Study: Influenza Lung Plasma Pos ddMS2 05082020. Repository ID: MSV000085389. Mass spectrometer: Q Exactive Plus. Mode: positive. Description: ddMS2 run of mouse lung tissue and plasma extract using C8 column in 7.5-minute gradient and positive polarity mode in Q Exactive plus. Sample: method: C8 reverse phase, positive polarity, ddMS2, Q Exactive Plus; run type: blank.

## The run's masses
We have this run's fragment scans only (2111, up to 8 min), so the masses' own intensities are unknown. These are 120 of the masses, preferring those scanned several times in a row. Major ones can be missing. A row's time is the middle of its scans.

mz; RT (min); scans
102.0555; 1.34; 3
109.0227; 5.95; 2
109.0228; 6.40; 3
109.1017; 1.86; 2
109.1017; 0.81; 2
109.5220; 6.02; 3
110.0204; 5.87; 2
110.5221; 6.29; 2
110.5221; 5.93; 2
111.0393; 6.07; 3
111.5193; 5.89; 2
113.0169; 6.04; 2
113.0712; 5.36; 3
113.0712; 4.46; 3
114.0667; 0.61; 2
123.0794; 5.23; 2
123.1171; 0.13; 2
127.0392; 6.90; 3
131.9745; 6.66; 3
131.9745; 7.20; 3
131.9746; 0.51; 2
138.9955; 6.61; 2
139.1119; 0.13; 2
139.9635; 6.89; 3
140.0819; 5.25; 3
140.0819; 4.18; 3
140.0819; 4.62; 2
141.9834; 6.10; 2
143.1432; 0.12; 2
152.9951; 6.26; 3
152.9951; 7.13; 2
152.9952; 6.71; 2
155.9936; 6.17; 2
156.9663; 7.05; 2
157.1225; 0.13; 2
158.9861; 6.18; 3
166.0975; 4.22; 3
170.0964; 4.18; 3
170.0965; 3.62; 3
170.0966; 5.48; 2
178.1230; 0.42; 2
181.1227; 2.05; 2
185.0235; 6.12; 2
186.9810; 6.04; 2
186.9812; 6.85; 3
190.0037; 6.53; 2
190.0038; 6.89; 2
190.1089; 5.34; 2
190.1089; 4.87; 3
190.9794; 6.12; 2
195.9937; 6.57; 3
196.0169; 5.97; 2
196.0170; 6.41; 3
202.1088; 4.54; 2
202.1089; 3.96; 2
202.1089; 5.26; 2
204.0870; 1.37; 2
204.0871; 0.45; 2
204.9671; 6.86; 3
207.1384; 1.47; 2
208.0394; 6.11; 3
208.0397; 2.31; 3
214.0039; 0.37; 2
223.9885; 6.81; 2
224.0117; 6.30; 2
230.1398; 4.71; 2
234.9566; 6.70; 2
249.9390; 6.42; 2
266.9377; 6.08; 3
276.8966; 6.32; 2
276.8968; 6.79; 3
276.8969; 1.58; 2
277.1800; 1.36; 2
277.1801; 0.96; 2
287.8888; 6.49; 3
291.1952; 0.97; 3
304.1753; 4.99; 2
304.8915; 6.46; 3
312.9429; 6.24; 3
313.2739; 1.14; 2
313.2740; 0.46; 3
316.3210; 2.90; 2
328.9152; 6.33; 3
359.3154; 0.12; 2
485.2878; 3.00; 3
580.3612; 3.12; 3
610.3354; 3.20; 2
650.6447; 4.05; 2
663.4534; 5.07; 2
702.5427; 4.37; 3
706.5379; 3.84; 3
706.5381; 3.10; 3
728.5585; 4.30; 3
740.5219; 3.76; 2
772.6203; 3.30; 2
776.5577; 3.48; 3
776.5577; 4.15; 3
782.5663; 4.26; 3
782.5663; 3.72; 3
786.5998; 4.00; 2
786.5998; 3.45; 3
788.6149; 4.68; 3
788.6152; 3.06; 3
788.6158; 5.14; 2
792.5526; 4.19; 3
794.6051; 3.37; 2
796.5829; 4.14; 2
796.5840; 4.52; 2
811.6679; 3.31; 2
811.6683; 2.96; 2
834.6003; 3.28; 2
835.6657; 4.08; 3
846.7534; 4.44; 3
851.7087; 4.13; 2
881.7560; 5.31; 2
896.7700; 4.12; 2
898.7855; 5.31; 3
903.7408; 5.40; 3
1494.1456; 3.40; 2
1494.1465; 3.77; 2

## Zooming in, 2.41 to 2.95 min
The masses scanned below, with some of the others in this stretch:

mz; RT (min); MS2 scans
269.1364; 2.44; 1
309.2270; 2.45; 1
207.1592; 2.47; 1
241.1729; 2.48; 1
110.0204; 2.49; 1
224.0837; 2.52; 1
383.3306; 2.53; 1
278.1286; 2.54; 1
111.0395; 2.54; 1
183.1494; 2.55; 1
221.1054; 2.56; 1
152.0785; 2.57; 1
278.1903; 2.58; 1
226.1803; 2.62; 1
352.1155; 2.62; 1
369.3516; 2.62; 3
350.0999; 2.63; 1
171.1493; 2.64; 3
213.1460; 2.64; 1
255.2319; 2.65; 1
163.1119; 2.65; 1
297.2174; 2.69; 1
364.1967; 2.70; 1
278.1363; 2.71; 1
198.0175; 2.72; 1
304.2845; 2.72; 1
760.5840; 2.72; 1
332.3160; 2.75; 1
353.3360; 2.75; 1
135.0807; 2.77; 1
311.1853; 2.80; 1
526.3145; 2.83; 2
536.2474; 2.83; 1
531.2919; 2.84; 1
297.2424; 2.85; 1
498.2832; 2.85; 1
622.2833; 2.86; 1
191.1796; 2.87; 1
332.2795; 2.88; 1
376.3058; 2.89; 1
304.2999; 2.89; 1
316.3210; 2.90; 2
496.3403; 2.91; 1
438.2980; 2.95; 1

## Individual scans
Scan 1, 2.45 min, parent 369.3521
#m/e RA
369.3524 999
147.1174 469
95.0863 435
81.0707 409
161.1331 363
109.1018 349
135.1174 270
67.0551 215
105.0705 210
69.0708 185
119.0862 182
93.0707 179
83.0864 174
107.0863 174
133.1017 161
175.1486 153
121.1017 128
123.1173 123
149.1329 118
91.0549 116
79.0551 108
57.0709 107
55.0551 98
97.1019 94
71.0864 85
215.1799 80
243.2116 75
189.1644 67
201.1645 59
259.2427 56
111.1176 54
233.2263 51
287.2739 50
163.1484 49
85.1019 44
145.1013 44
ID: Ion formula C27H45+; adduct and structure open. Class: Steroids and steroid derivatives.
Peak formulas, by exact mass: 55.0551 C4H7+ | 57.0709 C4H9+ | 67.0551 C5H7+ | 69.0708 C5H9+ | 71.0864 C5H11+ | 79.0551 C6H7+ | 81.0707 C6H9+ | 83.0864 C6H11+ | 85.1019 C6H13+ | 91.0549 C7H7+ | 93.0707 C7H9+ | 95.0863 C7H11+ | 97.1019 C7H13+ | 105.0705 C8H9+ | 107.0863 C8H11+ | 109.1018 C8H13+ | 111.1176 C8H15+ | 119.0862 C9H11+ | 121.1017 C9H13+ | 123.1173 C9H15+ | 133.1017 C10H13+ | 135.1174 C10H15+ | 145.1013 C11H13+ | 147.1174 C11H15+ | 149.1329 C11H17+ | 161.1331 C12H17+ | 163.1484 C12H19+ | 175.1486 C13H19+ | 189.1644 C14H21+ | 201.1645 C15H21+ | 215.1799 C16H23+ | 243.2116 C18H27+ | 259.2427 C19H31+ | 369.3524 C27H45+ precursor

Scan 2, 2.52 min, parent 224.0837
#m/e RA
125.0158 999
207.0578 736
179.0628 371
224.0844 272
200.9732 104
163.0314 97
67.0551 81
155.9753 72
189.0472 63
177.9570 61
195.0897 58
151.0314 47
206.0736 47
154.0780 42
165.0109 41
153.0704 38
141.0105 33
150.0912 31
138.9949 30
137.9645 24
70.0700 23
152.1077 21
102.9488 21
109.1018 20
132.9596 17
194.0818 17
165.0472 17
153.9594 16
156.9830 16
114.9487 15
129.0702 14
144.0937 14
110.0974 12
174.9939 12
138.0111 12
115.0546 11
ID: Ion formula C12H15ClNO+; adduct and structure open. Class: Benzene and substituted derivatives.
Peak formulas, by exact mass: 67.0551 C5H7+ | 125.0158 C7H6Cl+ (C5H9NO lost) | 151.0314 C9H8Cl+ (C3H7NO lost) | 163.0314 C10H8Cl+ (C2H7NO lost) | 165.0109 C9H6ClO+ (C3H9N lost) | 179.0628 C11H12Cl+ (CH3NO lost) | 189.0472 C12H10Cl+ (H2O + NH3 lost) | 206.0736 C12H13ClN+ (H2O lost) | 207.0578 C12H12ClO+ (NH3 lost) | 224.0844 C12H15ClNO+ precursor

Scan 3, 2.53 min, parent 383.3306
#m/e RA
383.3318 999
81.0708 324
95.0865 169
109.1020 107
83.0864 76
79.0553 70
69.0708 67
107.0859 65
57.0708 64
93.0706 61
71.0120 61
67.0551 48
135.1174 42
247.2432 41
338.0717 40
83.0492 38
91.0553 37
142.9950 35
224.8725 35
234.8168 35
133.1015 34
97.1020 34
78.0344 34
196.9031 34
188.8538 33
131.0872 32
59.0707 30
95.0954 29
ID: Ion formula C27H43O+; adduct and structure open. Class: Steroids and steroid derivatives.
Peak formulas, by exact mass: 57.0708 C4H9+ | 67.0551 C5H7+ | 69.0708 C5H9+ | 79.0553 C6H7+ | 81.0708 C6H9+ | 83.0492 C5H7O+ | 83.0864 C6H11+ | 91.0553 C7H7+ | 93.0706 C7H9+ | 95.0865 C7H11+ | 97.1020 C7H13+ | 107.0859 C8H11+ | 109.1020 C8H13+ | 131.0872 C10H11+ | 133.1015 C10H13+ | 135.1174 C10H15+ | 247.2432 C18H31+ | 383.3318 C27H43O+ precursor
Possible structures for C27H42O [M+H]+ (probability): CC(C)CCCC(C)C1CCC2C3CCC4=CC(=O)C=CC4(C)C3CCC12C (0.15) | 3,5-cholestadien-7-one, CC(C)CCCC(C)C1CCC2C3C(=O)C=C4C=CCCC4(C)C3CCC12C (0.11) | something else (0.74)

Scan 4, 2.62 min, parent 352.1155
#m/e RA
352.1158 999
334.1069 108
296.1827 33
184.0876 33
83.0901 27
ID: Ion formula probably C18H19NNaO5+. This ion alone may not settle the call.
Peak formulas, by exact mass: 184.0876 C11H13NaO+• | 334.1069 C18H17NNaO4+ (H2O lost) | 352.1158 C18H19NNaO5+ precursor

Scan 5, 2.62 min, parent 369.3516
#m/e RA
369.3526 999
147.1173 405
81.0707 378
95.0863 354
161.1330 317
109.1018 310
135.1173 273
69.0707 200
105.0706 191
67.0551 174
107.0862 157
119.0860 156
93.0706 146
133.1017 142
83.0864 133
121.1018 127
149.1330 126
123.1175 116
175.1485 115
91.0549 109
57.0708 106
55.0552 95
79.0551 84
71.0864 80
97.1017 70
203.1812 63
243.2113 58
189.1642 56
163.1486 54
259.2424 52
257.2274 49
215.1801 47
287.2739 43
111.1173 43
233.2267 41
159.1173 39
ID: Ion formula C27H45+; adduct and structure open. Class: Steroids and steroid derivatives.
Peak formulas, by exact mass: 55.0552 C4H7+ | 57.0708 C4H9+ | 67.0551 C5H7+ | 69.0707 C5H9+ | 71.0864 C5H11+ | 79.0551 C6H7+ | 81.0707 C6H9+ | 83.0864 C6H11+ | 91.0549 C7H7+ | 93.0706 C7H9+ | 95.0863 C7H11+ | 97.1017 C7H13+ | 105.0706 C8H9+ | 107.0862 C8H11+ | 109.1018 C8H13+ | 111.1173 C8H15+ | 119.0860 C9H11+ | 121.1018 C9H13+ | 123.1175 C9H15+ | 133.1017 C10H13+ | 135.1173 C10H15+ | 147.1173 C11H15+ | 149.1330 C11H17+ | 159.1173 C12H15+ | 161.1330 C12H17+ | 163.1486 C12H19+ | 175.1485 C13H19+ | 189.1642 C14H21+ | 203.1812 C15H23+ | 215.1801 C16H23+ | 243.2113 C18H27+ | 257.2274 C19H29+ | 369.3526 C27H45+ precursor

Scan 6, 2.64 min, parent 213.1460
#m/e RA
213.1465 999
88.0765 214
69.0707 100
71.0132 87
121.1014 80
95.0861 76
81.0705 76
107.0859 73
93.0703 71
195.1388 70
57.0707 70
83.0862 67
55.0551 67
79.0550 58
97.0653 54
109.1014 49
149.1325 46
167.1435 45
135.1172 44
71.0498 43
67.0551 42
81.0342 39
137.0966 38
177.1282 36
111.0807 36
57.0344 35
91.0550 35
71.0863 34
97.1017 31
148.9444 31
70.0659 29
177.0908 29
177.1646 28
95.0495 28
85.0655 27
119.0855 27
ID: Fragments with one fitting formula: 71.0863 C5H11+, 57.0707 C4H9+.

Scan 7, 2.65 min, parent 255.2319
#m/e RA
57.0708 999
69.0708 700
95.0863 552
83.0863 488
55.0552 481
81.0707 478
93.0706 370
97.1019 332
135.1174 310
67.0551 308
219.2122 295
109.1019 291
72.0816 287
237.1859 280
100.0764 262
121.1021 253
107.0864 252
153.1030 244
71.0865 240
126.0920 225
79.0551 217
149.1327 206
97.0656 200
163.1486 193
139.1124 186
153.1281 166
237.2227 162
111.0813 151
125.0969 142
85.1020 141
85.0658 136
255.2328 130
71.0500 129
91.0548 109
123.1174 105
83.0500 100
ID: Ion formula C16H31O2+; adduct and structure open. Class: Fatty Acyls.
Peak formulas, by exact mass: 55.0552 C4H7+ | 57.0708 C4H9+ | 67.0551 C5H7+ | 69.0708 C5H9+ | 71.0500 C4H7O+ | 71.0865 C5H11+ | 79.0551 C6H7+ | 81.0707 C6H9+ | 83.0500 C5H7O+ | 83.0863 C6H11+ | 85.0658 C5H9O+ | 85.1020 C6H13+ | 91.0548 C7H7+ | 93.0706 C7H9+ | 95.0863 C7H11+ | 97.0656 C6H9O+ | 97.1019 C7H13+ | 107.0864 C8H11+ | 109.1019 C8H13+ | 111.0813 C7H11O+ | 121.1021 C9H13+ | 123.1174 C9H15+ | 125.0969 C8H13O+ | 135.1174 C10H15+ | 139.1124 C9H15O+ | 153.1281 C10H17O+ | 219.2122 C16H27+ (2 H2O lost) | 237.2227 C16H29O+ (H2O lost) | 255.2328 C16H31O2+ precursor

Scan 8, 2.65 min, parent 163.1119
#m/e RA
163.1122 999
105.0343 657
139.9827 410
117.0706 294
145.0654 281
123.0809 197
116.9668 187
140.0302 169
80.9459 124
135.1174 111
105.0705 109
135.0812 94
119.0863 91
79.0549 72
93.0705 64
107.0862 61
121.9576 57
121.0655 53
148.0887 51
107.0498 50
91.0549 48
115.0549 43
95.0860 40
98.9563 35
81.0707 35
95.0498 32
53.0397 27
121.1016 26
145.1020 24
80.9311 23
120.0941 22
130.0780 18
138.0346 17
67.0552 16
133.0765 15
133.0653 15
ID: Ion formula probably C11H15O+.
Peak formulas, by exact mass: 53.0397 C4H5+ | 79.0549 C6H7+ (C5H8O lost) | 81.0707 C6H9+ (C5H6O lost) | 91.0549 C7H7+ (C4H8O lost) | 93.0705 C7H9+ (C4H6O lost) | 95.0498 C6H7O+ (C5H8 lost) | 95.0860 C7H11+ (C4H4O lost) | 105.0343 C7H5O+ (C4H10 lost) | 105.0705 C8H9+ (C3H6O lost) | 107.0498 C7H7O+ (C4H8 lost) | 107.0862 C8H11+ (C3H4O lost) | 115.0549 C9H7+ | 117.0706 C9H9+ (C2H6O lost) | 119.0863 C9H11+ (C2H4O lost) | 121.0655 C8H9O+ (C3H6 lost) | 121.1016 C9H13+ (C2H2O lost) | 123.0809 C8H11O+ (C3H4 lost) | 135.0812 C9H11O+ (C2H4 lost) | 135.1174 C10H15+ (CO lost) | 163.1122 C11H15O+ precursor

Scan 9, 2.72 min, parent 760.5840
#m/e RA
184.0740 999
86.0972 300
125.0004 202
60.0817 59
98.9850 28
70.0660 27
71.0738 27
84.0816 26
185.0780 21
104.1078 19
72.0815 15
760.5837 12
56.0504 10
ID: [M+H]+ of PC 34:1, C42H82NO8P (rule-based lipid annotation).
Peak formulas, by exact mass: 60.0817 C3H10N+ | 86.0972 C5H12N+ | 125.0004 C2H6O4P+ | 184.0740 C5H15NO4P+ | 760.5837 C42H83NO8P+ precursor

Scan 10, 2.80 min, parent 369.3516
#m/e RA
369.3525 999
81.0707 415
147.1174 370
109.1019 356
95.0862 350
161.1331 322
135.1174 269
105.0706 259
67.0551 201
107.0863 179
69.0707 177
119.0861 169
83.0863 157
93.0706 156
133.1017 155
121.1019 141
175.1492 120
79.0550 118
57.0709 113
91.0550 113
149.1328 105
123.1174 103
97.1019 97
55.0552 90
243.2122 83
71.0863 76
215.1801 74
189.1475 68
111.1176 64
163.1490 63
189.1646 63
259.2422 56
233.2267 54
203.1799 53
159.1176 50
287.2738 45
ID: Ion formula C27H45+; adduct and structure open. Class: Steroids and steroid derivatives.
Peak formulas, by exact mass: 55.0552 C4H7+ | 57.0709 C4H9+ | 67.0551 C5H7+ | 69.0707 C5H9+ | 71.0863 C5H11+ | 79.0550 C6H7+ | 81.0707 C6H9+ | 83.0863 C6H11+ | 91.0550 C7H7+ | 93.0706 C7H9+ | 95.0862 C7H11+ | 97.1019 C7H13+ | 105.0706 C8H9+ | 107.0863 C8H11+ | 109.1019 C8H13+ | 111.1176 C8H15+ | 119.0861 C9H11+ | 121.1019 C9H13+ | 123.1174 C9H15+ | 133.1017 C10H13+ | 135.1174 C10H15+ | 147.1174 C11H15+ | 149.1328 C11H17+ | 159.1176 C12H15+ | 161.1331 C12H17+ | 163.1490 C12H19+ | 175.1492 C13H19+ | 189.1646 C14H21+ | 203.1799 C15H23+ | 215.1801 C16H23+ | 243.2122 C18H27+ | 369.3525 C27H45+ precursor

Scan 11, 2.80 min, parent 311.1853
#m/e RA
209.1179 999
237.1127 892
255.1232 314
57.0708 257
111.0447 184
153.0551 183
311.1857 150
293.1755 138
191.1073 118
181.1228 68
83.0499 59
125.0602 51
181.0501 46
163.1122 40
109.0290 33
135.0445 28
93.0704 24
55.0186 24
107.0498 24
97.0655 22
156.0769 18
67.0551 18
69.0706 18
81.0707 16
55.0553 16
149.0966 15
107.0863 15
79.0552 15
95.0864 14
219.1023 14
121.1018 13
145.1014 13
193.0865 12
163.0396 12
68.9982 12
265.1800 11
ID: Ion C17H27O5+, likely [M+H]+ of C17H26O5; structure open.
Peak formulas, by exact mass: 57.0708 C4H9+ | 83.0499 C5H7O+ | 111.0447 C6H7O2+ | 125.0602 C7H9O2+ | 153.0551 C8H9O3+ | 163.1122 C11H15O+ | 181.0501 C9H9O4+ | 181.1228 C11H17O2+ | 191.1073 C12H15O2+ | 209.1179 C12H17O3+ | 237.1127 C13H17O4+ (C4H10O lost) | 293.1755 C17H25O4+ (H2O lost) | 311.1857 C17H27O5+ precursor

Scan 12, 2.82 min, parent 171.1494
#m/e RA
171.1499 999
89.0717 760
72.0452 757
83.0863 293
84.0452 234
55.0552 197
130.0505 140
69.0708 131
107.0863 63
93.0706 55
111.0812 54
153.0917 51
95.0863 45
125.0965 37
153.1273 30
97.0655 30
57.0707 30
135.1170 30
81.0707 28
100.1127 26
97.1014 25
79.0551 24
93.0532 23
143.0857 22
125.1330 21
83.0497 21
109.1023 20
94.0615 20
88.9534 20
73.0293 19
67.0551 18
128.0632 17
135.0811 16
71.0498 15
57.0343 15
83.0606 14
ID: Ion C9H19N2O+, likely [M+H]+ of C9H18N2O; structure open.
Peak formulas, by exact mass: 55.0552 C4H7+ | 69.0708 C5H9+ | 72.0452 C3H6NO+ (C6H13N lost) | 83.0863 C6H11+ (C3H8N2O lost) | 84.0452 C4H6NO+ (C5H13N lost) | 89.0717 C3H9N2O+ (C6H10 lost) | 93.0706 C7H9+ | 95.0863 C7H11+ (C2H8N2O lost) | 107.0863 C8H11+ | 111.0812 C7H11O+ (C2H8N2 lost) | 125.0965 C8H13O+ (CH6N2 lost) | 171.1499 C9H19N2O+ precursor

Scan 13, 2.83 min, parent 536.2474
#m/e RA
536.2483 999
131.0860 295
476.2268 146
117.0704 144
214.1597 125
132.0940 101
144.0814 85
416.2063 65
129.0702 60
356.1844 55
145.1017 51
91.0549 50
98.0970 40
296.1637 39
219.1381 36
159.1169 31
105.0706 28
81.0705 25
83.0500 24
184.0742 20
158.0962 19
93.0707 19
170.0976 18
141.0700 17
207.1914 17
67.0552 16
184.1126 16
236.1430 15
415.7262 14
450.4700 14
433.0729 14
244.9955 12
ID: Fragments with one fitting formula: 170.0976 C12H12N+, 145.1017 C11H13+, 144.0814 C10H10N+, 131.0860 C10H11+, 129.0702 C10H9+, 117.0704 C9H9+, 105.0706 C8H9+, 98.0970 C6H12N+, 93.0707 C7H9+, 91.0549 C7H7+, 83.0500 C5H7O+, 81.0705 C6H9+, 67.0552 C5H7+. Tentative formulas, best first: C25H39NNaO10+ 0.20.

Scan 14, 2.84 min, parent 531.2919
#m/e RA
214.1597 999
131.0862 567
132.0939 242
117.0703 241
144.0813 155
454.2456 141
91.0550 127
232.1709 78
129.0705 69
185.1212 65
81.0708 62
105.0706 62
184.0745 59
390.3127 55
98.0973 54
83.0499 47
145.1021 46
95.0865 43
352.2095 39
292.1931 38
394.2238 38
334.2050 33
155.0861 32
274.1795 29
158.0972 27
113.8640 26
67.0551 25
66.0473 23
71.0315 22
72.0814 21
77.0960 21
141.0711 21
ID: Fragments with one fitting formula: 144.0813 C10H10N+, 131.0862 C10H11+, 129.0705 C10H9+, 117.0703 C9H9+, 105.0706 C8H9+, 98.0973 C6H12N+, 91.0550 C7H7+, 81.0708 C6H9+. Tentative formulas, best first: C25H43N2O10+ 0.36.

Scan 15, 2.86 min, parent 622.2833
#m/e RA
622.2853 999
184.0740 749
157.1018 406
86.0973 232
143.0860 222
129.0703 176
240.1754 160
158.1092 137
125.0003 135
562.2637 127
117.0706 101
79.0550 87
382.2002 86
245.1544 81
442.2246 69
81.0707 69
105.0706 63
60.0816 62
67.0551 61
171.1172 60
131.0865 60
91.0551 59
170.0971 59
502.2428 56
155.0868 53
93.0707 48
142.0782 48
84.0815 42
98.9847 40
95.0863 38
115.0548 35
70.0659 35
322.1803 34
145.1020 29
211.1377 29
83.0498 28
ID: Fragments with one fitting formula: 171.1172 C13H15+, 170.0971 C12H12N+, 157.1018 C12H13+, 155.0868 C12H11+, 143.0860 C11H11+, 131.0865 C10H11+, 129.0703 C10H9+, 117.0706 C9H9+, 105.0706 C8H9+, 95.0863 C7H11+, 93.0707 C7H9+, 91.0551 C7H7+, 86.0973 C5H12N+, 84.0815 C5H10N+, 81.0707 C6H9+, 79.0550 C6H7+, 67.0551 C5H7+, 60.0816 C3H10N+. Tentative formulas, best first: C24H49NO15P+ 0.30; C29H45NNaO12+ 0.17.

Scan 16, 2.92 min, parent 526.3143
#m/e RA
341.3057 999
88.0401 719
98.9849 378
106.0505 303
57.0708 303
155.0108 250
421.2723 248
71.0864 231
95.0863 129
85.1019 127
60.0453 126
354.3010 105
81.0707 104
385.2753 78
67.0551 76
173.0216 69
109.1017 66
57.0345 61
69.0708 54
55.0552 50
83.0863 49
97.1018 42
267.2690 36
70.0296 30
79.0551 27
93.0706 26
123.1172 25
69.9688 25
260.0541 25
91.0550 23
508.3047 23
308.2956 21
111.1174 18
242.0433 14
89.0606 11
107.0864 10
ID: Ion formula C24H49NO9P+; adduct and structure open. Class: Glycerophospholipids.
Peak formulas, by exact mass: 55.0552 C4H7+ | 57.0345 C3H5O+ | 57.0708 C4H9+ | 60.0453 C2H6NO+ | 67.0551 C5H7+ | 69.0708 C5H9+ | 71.0864 C5H11+ | 81.0707 C6H9+ | 83.0863 C6H11+ | 85.1019 C6H13+ | 88.0401 C3H6NO2+ | 95.0863 C7H11+ | 97.1018 C7H13+ | 98.9849 H4O4P+ | 106.0505 C3H8NO3+ | 109.1017 C8H13+ | 155.0108 C3H8O5P+ | 173.0216 C3H10O6P+ | 385.2753 C18H42O6P+ | 421.2723 C21H42O6P+

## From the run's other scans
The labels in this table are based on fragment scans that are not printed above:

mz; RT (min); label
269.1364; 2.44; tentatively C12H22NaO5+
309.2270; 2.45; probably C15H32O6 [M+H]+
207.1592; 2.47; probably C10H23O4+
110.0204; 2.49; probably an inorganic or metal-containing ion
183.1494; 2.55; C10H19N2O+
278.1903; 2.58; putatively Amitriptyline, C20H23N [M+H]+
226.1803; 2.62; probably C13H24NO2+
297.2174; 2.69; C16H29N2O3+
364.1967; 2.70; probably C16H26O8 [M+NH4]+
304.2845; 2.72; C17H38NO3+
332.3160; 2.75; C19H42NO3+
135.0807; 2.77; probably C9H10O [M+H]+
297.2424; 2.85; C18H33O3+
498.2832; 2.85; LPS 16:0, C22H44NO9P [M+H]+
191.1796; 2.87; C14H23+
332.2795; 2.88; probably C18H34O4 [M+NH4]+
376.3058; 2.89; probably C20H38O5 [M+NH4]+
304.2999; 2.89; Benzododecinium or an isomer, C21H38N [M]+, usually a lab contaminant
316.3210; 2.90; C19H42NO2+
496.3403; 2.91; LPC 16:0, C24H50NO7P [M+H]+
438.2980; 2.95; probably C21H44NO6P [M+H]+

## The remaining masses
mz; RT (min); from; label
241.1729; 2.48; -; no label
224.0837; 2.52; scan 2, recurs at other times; C12H15ClNO+ (perhaps background, or a peak's tail)
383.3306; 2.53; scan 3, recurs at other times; C27H43O+ (perhaps background, or a peak's tail)
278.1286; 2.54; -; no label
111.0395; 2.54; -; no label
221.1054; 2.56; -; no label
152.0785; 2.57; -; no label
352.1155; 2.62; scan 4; tentatively C18H19NNaO5+
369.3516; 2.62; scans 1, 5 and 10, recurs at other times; C27H45+ (perhaps background, or a peak's tail)
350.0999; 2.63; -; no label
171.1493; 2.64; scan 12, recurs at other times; probably C9H18N2O [M+H]+ (perhaps background, or a peak's tail)
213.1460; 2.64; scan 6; no label
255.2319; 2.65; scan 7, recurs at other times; C16H31O2+ (perhaps background, or a peak's tail)
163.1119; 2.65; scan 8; tentatively C11H15O+
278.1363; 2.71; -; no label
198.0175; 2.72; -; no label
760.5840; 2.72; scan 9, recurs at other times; PC 34:1, C42H82NO8P [M+H]+ (perhaps background, or a peak's tail)
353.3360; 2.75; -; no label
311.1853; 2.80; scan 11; probably C17H26O5 [M+H]+
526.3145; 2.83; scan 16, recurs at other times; C24H49NO9P+ (perhaps background, or a peak's tail)
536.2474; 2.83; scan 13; no label
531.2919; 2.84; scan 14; no label
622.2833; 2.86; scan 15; no label